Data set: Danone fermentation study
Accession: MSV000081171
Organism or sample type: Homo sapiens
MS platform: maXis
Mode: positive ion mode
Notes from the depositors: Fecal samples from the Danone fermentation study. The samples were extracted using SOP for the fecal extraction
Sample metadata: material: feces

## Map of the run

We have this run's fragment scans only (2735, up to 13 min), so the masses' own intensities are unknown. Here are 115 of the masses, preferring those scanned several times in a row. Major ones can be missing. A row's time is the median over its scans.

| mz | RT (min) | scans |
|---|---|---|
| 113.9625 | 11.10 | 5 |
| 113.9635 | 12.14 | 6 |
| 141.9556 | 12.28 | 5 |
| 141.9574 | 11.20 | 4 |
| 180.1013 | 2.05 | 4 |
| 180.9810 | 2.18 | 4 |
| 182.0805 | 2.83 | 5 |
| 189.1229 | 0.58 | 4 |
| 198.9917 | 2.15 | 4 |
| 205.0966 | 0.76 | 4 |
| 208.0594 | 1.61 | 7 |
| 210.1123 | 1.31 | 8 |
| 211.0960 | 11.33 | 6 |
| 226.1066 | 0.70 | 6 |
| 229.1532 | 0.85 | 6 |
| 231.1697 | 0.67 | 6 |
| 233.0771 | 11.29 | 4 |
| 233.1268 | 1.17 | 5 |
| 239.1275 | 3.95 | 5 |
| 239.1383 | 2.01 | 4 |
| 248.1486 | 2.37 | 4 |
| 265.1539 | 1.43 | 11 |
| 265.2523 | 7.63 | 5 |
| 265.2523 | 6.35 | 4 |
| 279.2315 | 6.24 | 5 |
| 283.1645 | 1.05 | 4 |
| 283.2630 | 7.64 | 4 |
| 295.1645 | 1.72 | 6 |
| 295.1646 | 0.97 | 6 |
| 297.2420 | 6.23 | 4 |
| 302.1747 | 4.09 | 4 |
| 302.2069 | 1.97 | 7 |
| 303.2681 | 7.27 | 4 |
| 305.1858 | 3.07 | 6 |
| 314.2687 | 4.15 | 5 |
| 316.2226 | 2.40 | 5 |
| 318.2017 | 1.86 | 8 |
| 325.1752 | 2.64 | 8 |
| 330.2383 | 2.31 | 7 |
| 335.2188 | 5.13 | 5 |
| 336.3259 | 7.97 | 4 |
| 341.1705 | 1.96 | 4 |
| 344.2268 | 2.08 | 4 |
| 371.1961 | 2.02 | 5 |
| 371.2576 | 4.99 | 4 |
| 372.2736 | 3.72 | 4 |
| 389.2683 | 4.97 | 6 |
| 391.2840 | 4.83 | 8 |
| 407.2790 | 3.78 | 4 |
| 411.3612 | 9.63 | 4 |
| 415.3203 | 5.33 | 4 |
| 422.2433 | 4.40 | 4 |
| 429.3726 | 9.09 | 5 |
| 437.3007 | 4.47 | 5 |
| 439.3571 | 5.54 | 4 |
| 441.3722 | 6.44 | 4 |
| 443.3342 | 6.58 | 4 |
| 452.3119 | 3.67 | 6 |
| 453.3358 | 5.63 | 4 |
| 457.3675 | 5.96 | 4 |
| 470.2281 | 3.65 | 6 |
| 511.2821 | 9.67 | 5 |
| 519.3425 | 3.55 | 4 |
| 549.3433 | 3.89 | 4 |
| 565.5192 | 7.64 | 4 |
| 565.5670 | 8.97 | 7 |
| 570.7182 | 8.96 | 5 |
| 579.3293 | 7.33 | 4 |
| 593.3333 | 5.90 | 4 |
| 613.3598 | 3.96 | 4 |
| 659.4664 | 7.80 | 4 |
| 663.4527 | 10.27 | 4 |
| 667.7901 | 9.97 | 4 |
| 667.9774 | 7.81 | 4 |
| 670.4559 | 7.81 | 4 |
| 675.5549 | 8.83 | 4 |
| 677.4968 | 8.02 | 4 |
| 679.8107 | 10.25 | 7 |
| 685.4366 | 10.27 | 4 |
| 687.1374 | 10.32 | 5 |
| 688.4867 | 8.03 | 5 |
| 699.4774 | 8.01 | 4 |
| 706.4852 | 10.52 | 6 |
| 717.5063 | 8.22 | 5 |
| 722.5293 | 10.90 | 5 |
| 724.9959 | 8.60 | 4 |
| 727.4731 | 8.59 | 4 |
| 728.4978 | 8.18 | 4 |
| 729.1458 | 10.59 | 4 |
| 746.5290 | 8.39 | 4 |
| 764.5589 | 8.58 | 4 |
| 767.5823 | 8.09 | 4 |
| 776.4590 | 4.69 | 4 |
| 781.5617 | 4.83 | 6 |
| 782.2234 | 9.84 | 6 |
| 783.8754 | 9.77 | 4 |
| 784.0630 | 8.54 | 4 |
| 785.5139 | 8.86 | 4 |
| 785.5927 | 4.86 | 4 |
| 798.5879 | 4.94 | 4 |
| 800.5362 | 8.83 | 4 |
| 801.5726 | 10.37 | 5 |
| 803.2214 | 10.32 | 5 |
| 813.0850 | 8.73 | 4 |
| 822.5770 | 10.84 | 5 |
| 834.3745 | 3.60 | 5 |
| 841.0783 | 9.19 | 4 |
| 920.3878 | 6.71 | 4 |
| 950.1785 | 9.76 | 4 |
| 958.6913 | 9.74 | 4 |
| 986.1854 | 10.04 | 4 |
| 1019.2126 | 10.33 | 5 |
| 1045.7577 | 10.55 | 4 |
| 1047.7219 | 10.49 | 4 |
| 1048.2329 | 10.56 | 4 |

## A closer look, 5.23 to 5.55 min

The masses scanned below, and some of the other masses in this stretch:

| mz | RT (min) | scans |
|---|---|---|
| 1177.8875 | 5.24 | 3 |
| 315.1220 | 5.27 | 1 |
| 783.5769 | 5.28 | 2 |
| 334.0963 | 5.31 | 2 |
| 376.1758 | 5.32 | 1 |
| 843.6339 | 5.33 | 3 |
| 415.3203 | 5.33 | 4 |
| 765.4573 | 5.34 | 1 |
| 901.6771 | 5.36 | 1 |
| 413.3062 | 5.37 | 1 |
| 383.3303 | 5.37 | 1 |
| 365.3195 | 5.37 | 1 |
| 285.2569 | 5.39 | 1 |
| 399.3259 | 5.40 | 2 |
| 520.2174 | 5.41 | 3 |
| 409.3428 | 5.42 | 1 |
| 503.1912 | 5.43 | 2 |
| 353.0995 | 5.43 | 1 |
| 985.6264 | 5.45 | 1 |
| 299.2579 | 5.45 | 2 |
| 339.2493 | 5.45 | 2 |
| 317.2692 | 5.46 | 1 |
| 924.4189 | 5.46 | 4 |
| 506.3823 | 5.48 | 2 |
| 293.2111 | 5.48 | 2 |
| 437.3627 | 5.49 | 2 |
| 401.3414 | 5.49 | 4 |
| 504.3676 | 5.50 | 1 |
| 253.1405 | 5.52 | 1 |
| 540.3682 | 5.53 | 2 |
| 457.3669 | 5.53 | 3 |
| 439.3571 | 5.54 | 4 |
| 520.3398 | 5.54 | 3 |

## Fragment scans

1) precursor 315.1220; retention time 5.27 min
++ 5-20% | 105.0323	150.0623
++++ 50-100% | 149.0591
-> [M+H]+ of C18H18O5; best candidate, uncertain: Diethylene glycol dibenzoate, O=C(OCCOCCOC(=O)c1ccccc1)c1ccccc1.
Fragment ions:
- 149.0591 C9H9O2+ (loss of C9H10O3)
- 105.0323 C7H5O+
Structure candidates for C18H18O5 [M+H]+, most likely first:
- Diethylene glycol dibenzoate, O=C(OCCOCCOC(=O)c1ccccc1)c1ccccc1 0.62
- something else 0.38

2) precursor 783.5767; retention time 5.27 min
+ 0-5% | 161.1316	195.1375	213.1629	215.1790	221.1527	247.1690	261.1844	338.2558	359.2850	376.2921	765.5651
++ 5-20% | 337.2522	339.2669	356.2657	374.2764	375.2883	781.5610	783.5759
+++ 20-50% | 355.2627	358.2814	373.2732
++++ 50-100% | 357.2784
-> Best ion formula, uncertain: C48H79O8+.

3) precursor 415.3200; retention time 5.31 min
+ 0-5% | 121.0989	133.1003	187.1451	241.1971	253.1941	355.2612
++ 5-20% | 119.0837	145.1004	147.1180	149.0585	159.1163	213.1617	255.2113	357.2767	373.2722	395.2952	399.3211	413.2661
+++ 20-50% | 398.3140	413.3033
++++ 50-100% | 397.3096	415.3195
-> The ion is C27H43O3+.

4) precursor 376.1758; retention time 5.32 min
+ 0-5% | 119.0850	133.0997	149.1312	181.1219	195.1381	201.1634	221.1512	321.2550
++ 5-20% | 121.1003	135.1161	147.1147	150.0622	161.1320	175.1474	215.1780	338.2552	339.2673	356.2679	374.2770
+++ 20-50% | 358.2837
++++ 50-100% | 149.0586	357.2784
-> The ion is C20H26NO6+. Much of the strong signal is not assigned to this ion.

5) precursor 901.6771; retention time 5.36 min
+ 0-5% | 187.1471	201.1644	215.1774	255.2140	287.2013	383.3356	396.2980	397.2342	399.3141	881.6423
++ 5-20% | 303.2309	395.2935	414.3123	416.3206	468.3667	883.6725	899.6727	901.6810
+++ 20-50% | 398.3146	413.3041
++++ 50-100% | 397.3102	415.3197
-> The ion is C54H93O10+.

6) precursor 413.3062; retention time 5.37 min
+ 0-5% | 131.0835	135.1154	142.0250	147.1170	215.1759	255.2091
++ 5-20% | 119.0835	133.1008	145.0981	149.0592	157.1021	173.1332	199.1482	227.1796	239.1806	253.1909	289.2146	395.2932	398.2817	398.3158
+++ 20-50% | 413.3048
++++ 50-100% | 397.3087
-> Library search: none. No confident formula. Losses from the precursor: H2O to 395.2932. Small ions: 133.1008 C10H13+.

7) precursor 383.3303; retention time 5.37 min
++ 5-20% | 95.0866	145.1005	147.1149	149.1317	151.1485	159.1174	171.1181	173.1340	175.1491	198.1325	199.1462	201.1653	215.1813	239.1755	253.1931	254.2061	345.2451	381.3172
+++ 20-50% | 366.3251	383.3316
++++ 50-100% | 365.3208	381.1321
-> Ion C27H43O+, likely [M+H]+ of C27H42O; structure open.

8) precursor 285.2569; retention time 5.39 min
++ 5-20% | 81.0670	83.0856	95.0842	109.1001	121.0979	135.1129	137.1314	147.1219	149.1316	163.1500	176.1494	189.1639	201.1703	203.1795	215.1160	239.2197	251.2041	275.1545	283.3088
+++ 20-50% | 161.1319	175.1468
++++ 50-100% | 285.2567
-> The ion is C21H33+. A better scan would help confirm this.

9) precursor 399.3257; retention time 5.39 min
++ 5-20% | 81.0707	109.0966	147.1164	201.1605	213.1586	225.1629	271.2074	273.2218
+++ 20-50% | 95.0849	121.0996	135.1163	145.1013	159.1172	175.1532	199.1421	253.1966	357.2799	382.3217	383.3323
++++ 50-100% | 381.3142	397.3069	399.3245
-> The ion is C27H43O2+.

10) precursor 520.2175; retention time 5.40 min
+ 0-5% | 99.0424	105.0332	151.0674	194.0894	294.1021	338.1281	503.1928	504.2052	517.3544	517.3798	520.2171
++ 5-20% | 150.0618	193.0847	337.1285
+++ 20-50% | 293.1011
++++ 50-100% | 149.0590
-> Ion C26H34NO10+, likely [M+NH4]+ of C26H30O10; structure open.
Fragment ions:
- 520.2171 C26H34NO10+ (precursor)
- 293.1011 C15H17O6+
- 193.0847 C11H13O3+
- 149.0590 C9H9O2+
- 105.0332 C7H5O+
Structure candidates for C26H30O10 [M+NH4]+, most likely first:
- O=C(CCC(=O)OCCOCCOC(=O)c1ccccc1)OCCOCCOC(=O)c1ccccc1 (in silico) 0.23
- something else 0.77

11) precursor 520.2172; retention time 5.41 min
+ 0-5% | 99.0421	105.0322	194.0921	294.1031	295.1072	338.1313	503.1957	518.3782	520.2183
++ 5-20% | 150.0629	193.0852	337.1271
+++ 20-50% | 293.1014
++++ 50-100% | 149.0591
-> Ion C26H34NO10+, likely [M+NH4]+ of C26H30O10; structure open. Class: Benzene and substituted derivatives.
Fragment ions:
- 520.2183 C26H34NO10+ (precursor)
- 337.1271 C17H21O7+ (loss of C9H13NO3)
- 293.1014 C15H17O6+
- 193.0852 C11H13O3+
- 149.0591 C9H9O2+
Structure candidates for C26H30O10 [M+NH4]+, most likely first:
- O=C(CCC(=O)OCCOCCOC(=O)c1ccccc1)OCCOCCOC(=O)c1ccccc1 (in silico) 0.23
- something else 0.77

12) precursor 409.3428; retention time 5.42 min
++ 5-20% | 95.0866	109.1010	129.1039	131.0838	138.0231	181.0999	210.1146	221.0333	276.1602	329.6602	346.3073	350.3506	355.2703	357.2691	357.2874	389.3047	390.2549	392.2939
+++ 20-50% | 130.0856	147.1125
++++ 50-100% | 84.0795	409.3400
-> Probably FA 18:2 amide of lysine, C24H44N2O3, as [M+H]+.
Fragment ions:
- 409.3400 C24H45N2O3+ (precursor)
- 357.2874 C23H37N2O+
- 346.3073 C23H40NO+ (loss of CH5NO2)
- 181.0999 C14H13+
- 147.1125 C6H15N2O2+
- 130.0856 C6H12NO2+
- 109.1010 C8H13+
- 84.0795 C5H10N+

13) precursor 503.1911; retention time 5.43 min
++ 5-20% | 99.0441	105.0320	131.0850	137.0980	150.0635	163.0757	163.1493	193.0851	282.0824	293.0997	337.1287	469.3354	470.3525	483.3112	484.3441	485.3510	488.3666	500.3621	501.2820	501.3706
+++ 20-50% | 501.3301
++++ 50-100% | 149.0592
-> Comes out with scan 10, and together they fit one molecule, C26H30O10, as [M+NH4]+ there and [M+H]+ here. So this ion is probably C26H31O10+.
Fragment ions:
- 293.0997 C15H17O6+
- 193.0851 C11H13O3+
- 149.0592 C9H9O2+
- 131.0850 C10H11+
- 105.0320 C7H5O+
- 99.0441 C5H7O2+

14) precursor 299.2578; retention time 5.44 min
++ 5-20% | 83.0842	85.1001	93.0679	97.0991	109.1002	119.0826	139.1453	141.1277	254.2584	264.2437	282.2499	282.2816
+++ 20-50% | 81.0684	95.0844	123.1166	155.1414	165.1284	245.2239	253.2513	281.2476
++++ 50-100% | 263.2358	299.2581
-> The ion is C18H35O3+. A better scan would help confirm this.

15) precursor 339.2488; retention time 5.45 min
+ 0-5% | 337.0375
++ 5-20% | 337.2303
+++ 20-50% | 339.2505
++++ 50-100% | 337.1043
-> Best ion formula, uncertain: C18H36NaO4+. A better scan would help confirm this. Much of the strong signal is not assigned to this ion.

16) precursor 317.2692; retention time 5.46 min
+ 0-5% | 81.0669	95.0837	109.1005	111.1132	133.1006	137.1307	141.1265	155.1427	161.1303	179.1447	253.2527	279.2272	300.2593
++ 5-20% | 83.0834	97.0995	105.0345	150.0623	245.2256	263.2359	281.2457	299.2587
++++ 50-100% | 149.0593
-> The ion is C18H37O4+. A better scan would help confirm this.

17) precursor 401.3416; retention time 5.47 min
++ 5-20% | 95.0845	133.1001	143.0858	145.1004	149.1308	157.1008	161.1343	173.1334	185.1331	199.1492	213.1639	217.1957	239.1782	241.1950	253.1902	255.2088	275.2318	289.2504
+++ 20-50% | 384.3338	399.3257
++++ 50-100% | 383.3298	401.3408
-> The ion is C27H45O2+.
Fragment ions:
- 401.3408 C27H45O2+ (precursor)
- 383.3298 C27H43O+ (loss of H2O)
- 289.2504 C20H33O+ (loss of C7H12O)
- 255.2088 C19H27+ (loss of C8H18O2)
- 157.1008 C12H13+
- 149.1308 C11H17+
- 145.1004 C11H13+
- 133.1001 C10H13+
- 95.0845 C7H11+
Structure candidates for C27H44O2 [M+H]+, most likely first:
- alfacalcidol, C=C1C(=CC=C2CCCC3(C)C2CCC3C(C)CCCC(C)C)CC(O)CC1O 0.18
- Cholesta-5,7-diene-1,3-diol, CC(C)CCCC(C)C1CCC2C3=CC=C4CC(O)CC(O)C4(C)C3CCC21C 0.09
- 7-Dehydrocholesterol 5,6-oxide, CC(C)CCCC(C)C1CCC2C3=CC4OC45CC(O)CCC5(C)C3CCC21C 0.08
- CC(C)CCCC(C)C1C(=O)CC2C3CC=C4CC(O)CCC4(C)C3CCC21C 0.04
- something else 0.61

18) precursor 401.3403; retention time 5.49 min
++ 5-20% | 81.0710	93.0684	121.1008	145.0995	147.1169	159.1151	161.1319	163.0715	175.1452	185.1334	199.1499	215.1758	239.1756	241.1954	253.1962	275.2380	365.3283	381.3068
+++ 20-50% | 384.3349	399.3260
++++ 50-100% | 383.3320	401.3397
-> Ion C27H45O2+, likely [M+H]+ of C27H44O2; structure open.

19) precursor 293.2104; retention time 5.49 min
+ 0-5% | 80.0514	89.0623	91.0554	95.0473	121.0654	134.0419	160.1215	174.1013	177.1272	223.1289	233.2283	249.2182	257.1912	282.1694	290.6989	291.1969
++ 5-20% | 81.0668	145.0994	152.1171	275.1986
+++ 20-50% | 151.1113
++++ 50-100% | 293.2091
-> The ion is C18H29O3+.

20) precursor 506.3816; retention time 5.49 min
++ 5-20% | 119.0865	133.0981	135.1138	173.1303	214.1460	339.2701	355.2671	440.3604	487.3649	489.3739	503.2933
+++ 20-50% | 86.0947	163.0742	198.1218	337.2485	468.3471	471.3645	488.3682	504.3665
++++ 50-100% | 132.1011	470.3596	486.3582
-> The ion is C30H52NO5+. A better scan would help confirm this.

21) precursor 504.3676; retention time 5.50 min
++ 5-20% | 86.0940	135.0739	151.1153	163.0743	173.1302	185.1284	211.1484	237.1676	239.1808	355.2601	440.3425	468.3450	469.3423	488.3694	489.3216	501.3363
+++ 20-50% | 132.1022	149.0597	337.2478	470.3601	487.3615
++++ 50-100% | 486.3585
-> Ion C30H50NO5+, likely [M+H]+ of C30H49NO5; structure open.

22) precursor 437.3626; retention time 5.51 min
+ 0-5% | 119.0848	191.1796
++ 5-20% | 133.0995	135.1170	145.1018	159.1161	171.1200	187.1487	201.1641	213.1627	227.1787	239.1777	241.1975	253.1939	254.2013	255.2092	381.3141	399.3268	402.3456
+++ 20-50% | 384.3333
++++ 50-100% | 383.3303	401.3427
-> [M+H]+ of C27H48O4; a weak lead is 5beta-cholestane-3alpha,7alpha,12alpha,26-tetrol, CC(CO)CCCC(C)C1CCC2C3C(O)CC4CC(O)CCC4(C)C3CC(O)C12C or something close to it. A better scan would help confirm this.
Fragment ions:
- 383.3303 C27H43O+ (loss of 3 H2O)
- 239.1777 C18H23+
- 227.1787 C17H23+
- 213.1627 C16H21+
- 159.1161 C12H15+
- 135.1170 C10H15+
- 133.0995 C10H13+
- 119.0848 C9H11+

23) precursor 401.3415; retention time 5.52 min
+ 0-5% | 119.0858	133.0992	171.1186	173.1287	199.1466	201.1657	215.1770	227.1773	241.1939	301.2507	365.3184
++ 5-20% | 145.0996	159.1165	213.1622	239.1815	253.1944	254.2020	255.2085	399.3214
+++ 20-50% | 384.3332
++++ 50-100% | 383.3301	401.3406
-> Comes out with scan 22, and together they fit one molecule, C27H48O4, as [M+H]+ there and [M+H-2H2O]+ here. The ion is then C27H45O2+.
Fragment ions:
- 401.3406 C27H45O2+ (precursor)
- 383.3301 C27H43O+ (loss of H2O)
- 255.2085 C19H27+ (loss of C8H18O2)
- 227.1773 C17H23+ (loss of C10H22O2)
- 213.1622 C16H21+ (loss of C11H24O2)
- 159.1165 C12H15+
- 145.0996 C11H13+
Structure candidates for C27H44O2 [M+H]+, most likely first:
- alfacalcidol, C=C1C(=CC=C2CCCC3(C)C2CCC3C(C)CCCC(C)C)CC(O)CC1O 0.25
- cholesta-5,7-dien-3beta,25-diol, CC(CCCC(C)(C)O)C1CCC2C3=CC=C4CC(O)CCC4(C)C3CCC21C 0.16
- 7-Dehydrocholesterol 5,6-oxide, CC(C)CCCC(C)C1CCC2C3=CC4OC45CC(O)CCC5(C)C3CCC21C 0.10
- CC(C)CCCC(C)C1CCC2C3=CCC4CC(O)CCC4(C)C34OC4CC21C 0.03
- something else 0.46

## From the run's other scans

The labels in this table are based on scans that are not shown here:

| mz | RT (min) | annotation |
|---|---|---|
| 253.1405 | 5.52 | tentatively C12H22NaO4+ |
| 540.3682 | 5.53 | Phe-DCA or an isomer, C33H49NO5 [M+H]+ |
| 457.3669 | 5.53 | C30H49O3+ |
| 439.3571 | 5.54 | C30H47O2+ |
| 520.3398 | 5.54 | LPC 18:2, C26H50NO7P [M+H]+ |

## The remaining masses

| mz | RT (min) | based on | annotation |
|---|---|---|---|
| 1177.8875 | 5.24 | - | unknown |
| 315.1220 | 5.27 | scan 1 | tentatively Diethylene glycol dibenzoate, C18H18O5 [M+H]+, usually a lab contaminant |
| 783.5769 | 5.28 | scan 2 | tentatively C48H79O8+ |
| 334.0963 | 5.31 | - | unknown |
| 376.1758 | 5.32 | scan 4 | probably C20H26NO6+ (the spectrum may be mixed) |
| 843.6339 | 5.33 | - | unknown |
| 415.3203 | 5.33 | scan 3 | probably C27H43O3+ |
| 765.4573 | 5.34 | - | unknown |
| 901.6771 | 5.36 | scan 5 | probably C54H93O10+ |
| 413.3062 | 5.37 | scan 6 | unknown |
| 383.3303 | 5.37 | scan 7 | probably C27H42O [M+H]+ |
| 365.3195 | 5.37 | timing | probably [M+H-H2O]+ of the molecule that gives 383.3303 (C27H42O) |
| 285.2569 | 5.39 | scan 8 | probably C21H33+ |
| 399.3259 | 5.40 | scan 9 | probably C27H43O2+ |
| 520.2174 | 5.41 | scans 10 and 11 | probably C26H30O10 [M+NH4]+ |
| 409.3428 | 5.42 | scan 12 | likely FA 18:2 amide of lysine, C24H44N2O3 [M+H]+ |
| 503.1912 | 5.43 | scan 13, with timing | probably [M+H]+ of the molecule that gives 520.2174 (C26H30O10) |
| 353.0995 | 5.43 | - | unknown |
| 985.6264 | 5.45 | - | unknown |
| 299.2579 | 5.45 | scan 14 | probably C18H35O3+ |
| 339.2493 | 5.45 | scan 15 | tentatively C18H36NaO4+ (the spectrum may be mixed) |
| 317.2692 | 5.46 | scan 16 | probably C18H37O4+ |
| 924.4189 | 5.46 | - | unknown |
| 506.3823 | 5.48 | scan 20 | probably C30H52NO5+ |
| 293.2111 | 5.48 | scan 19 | probably C18H29O3+ |
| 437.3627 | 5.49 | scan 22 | tentatively 5beta-cholestane-3alpha,7alpha,12alpha,26-tetrol or an isomer, C27H48O4 [M+H]+ |
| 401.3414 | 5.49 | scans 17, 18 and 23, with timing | probably [M+H-2H2O]+ of the molecule that gives 437.3627 (C27H48O4) |
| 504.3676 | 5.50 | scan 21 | probably C30H49NO5 [M+H]+ |

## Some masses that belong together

- At 5.37 min, 2 masses probably come from one molecule, C27H42O: 383.3303 [M+H]+ and 365.3195 [M+H-H2O]+.
- At 5.41 min, 2 masses probably come from one molecule, C26H30O10: 520.2174 [M+NH4]+ and 503.1912 [M+H]+.
- At 5.49 min, 2 masses probably come from one molecule, tentatively 5beta-cholestane-3alpha,7alpha,12alpha,26-tetrol or an isomer (C27H48O4): 437.3627 [M+H]+ and 401.3414 [M+H-2H2O]+.